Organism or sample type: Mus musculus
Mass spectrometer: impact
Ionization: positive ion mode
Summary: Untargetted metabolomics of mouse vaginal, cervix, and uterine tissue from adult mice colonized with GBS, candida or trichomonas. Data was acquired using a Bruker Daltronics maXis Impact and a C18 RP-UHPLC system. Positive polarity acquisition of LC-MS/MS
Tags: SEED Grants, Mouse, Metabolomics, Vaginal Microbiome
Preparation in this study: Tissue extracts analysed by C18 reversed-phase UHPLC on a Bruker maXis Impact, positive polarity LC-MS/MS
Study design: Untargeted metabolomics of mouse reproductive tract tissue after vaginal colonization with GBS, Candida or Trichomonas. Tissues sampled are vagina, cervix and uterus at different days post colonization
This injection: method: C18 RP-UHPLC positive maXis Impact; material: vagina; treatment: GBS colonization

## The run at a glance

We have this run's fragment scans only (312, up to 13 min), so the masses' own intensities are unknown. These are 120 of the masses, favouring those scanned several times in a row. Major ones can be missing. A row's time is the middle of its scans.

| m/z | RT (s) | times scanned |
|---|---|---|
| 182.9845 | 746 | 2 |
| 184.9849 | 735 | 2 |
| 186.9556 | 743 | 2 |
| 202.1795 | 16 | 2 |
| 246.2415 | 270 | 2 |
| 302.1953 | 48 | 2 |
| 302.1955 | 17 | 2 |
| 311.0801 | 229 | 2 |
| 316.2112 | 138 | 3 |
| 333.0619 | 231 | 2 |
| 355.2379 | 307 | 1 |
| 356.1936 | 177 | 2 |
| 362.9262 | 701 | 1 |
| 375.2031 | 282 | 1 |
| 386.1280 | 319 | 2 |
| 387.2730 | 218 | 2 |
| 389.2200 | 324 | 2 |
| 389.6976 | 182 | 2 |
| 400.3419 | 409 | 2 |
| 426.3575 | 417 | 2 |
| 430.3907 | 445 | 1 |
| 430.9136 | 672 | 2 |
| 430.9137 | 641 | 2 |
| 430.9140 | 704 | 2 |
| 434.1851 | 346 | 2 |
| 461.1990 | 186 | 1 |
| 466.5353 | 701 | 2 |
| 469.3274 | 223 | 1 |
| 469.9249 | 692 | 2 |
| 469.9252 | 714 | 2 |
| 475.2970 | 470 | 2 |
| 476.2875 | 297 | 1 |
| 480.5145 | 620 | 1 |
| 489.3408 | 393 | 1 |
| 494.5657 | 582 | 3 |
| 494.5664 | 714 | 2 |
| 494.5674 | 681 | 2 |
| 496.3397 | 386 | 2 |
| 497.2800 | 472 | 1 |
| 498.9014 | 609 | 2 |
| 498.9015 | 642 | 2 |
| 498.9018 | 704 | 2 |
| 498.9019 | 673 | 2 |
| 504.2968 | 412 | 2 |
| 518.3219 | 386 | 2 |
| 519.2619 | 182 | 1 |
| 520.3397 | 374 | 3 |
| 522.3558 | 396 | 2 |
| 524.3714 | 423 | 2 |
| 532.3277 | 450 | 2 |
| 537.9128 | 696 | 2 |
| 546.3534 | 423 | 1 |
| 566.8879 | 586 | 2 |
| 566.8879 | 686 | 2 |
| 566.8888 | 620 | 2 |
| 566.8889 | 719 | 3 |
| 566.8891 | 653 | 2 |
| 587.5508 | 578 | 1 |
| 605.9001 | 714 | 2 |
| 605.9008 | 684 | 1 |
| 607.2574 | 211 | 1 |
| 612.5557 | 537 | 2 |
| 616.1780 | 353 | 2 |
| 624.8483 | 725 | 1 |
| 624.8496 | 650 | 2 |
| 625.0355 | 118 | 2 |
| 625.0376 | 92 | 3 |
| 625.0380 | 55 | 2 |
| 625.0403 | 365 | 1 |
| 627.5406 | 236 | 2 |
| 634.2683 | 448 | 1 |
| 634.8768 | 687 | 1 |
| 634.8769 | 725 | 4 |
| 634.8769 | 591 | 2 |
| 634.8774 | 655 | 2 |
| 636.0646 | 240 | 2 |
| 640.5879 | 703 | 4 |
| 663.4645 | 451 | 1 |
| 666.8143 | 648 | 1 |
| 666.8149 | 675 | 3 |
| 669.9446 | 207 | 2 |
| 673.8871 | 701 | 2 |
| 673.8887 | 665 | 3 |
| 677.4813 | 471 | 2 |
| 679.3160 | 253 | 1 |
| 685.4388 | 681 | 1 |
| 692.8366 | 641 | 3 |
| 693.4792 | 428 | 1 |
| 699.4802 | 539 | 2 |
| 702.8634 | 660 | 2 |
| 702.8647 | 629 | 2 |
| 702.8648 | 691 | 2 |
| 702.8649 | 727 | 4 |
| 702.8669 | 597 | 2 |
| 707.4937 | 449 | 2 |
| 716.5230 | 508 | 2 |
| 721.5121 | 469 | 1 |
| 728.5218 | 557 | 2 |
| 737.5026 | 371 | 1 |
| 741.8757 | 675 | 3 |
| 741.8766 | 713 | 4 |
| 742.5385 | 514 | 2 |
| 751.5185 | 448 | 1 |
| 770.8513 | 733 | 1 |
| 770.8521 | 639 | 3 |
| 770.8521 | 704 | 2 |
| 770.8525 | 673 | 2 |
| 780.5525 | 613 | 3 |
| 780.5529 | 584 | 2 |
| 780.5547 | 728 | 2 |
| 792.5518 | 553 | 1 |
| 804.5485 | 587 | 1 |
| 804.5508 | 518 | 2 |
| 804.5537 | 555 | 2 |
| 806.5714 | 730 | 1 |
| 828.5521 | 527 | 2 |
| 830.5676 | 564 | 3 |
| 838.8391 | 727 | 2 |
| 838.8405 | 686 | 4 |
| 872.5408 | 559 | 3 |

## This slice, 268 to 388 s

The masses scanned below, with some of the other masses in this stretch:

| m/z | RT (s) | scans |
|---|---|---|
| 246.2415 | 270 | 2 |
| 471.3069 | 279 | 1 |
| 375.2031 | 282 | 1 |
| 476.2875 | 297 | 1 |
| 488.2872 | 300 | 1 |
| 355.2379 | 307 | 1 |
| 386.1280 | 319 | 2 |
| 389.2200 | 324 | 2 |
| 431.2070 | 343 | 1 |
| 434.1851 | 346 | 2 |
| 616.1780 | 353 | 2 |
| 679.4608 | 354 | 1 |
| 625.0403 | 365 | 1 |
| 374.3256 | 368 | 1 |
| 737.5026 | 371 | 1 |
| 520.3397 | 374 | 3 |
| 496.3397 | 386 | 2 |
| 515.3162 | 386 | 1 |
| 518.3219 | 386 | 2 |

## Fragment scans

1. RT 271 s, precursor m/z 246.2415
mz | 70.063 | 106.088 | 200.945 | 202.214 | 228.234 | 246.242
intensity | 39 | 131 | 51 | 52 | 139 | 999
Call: Composition C14H32NO2+; not identified further. A better scan would help confirm this.

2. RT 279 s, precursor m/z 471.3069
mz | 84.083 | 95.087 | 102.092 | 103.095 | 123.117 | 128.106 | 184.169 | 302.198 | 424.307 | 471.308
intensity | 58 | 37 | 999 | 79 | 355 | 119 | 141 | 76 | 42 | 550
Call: Ion C24H43N2O7+, likely [M+H]+ of C24H42N2O7; structure open. Confidence 0.80.

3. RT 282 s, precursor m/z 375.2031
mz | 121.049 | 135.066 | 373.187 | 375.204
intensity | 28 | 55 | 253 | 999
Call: Best ion formula, uncertain: C22H28N2NaO2+. Another ion of the same compound would help confirm this.

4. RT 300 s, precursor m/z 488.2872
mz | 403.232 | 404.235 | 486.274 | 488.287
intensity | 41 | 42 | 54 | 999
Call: Best ion formula, uncertain: C28H39N3NaO3+. A better scan would help confirm this.

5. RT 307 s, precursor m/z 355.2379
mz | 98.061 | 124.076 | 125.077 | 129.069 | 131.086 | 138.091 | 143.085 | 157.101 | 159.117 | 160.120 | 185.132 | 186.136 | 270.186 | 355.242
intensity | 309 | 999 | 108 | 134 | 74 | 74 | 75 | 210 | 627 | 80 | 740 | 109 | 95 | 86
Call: Assigned ions: 185.132 C14H17+, 159.117 C12H15+, 124.076 C7H10NO+, 98.061 C5H8NO+. Best ion formula, uncertain: C22H31N2O2+. Confidence 0.77.

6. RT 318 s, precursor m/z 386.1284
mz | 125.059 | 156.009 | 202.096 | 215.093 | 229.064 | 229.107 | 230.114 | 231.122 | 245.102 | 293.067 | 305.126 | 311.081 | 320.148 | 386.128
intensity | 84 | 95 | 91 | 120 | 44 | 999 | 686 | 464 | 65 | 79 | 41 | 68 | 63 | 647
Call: Assigned product ions: 293.067 C15H9N4O3+, 245.102 C12H13N4O2+, 229.107 C12H13N4O+, 215.093 C11H11N4O+. Ion C18H20N5O3S+, likely [M+H]+ of C18H19N5O3S; structure open.

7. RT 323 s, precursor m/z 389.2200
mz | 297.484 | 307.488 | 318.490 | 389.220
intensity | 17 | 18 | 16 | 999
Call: Best ion formula, uncertain: C21H25N8+. A better scan would help confirm this.

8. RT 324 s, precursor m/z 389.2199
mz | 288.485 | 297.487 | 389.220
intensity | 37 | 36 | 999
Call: Best ion formula, uncertain: C23H30N2NaO2+. A better scan would help confirm this.

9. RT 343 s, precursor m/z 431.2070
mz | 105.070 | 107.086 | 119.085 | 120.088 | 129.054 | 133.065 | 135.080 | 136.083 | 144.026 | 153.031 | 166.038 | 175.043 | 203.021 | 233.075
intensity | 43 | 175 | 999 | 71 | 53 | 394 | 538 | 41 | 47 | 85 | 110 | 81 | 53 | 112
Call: Fragment formulas: 135.080 C9H11O+, 119.085 C9H11+. Ion C24H31O7+, likely [M+H]+ of C24H30O7; structure open. Confidence 0.85.

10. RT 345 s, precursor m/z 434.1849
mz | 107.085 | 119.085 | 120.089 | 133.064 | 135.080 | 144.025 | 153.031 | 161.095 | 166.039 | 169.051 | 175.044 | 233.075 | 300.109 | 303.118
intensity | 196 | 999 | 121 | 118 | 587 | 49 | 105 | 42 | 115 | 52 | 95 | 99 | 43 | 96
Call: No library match. Formula: undetermined. Small ions: 119.085 C9H11+, 107.085 C8H11+.

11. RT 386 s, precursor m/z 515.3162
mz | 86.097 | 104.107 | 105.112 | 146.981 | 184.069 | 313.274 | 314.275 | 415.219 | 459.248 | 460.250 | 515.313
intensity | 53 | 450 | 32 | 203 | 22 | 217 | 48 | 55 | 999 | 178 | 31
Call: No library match. Formula: undetermined. Small ions: 104.107 C5H14NO+, 86.097 C5H12N+.

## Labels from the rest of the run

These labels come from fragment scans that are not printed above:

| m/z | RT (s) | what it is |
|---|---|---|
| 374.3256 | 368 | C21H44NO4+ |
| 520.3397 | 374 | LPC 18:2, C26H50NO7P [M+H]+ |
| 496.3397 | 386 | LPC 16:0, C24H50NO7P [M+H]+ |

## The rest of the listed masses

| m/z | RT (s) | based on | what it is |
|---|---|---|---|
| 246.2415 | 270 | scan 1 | probably C14H32NO2+ |
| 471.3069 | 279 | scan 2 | probably C24H42N2O7 [M+H]+ |
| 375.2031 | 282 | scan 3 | tentatively C22H28N2NaO2+ |
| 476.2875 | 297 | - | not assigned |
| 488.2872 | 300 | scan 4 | tentatively C28H39N3NaO3+ |
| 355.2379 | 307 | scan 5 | tentatively C22H31N2O2+ |
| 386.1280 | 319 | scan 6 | probably C18H19N5O3S [M+H]+ |
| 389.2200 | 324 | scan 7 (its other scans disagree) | tentatively C21H25N8+ |
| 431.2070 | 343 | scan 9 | probably C24H30O7 [M+H]+ |
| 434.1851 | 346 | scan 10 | not assigned |
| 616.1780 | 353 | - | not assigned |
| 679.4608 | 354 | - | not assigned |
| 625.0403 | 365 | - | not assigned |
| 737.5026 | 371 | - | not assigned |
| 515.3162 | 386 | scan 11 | not assigned |
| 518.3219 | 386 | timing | probably [M+Na]+ of the molecule that gives 496.3397 (LPC 16:0) |

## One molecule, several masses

- At 386 s, 2 masses probably come from one molecule, LPC 16:0 (C24H50NO7P): 496.3397 [M+H]+ and 518.3219 [M+Na]+.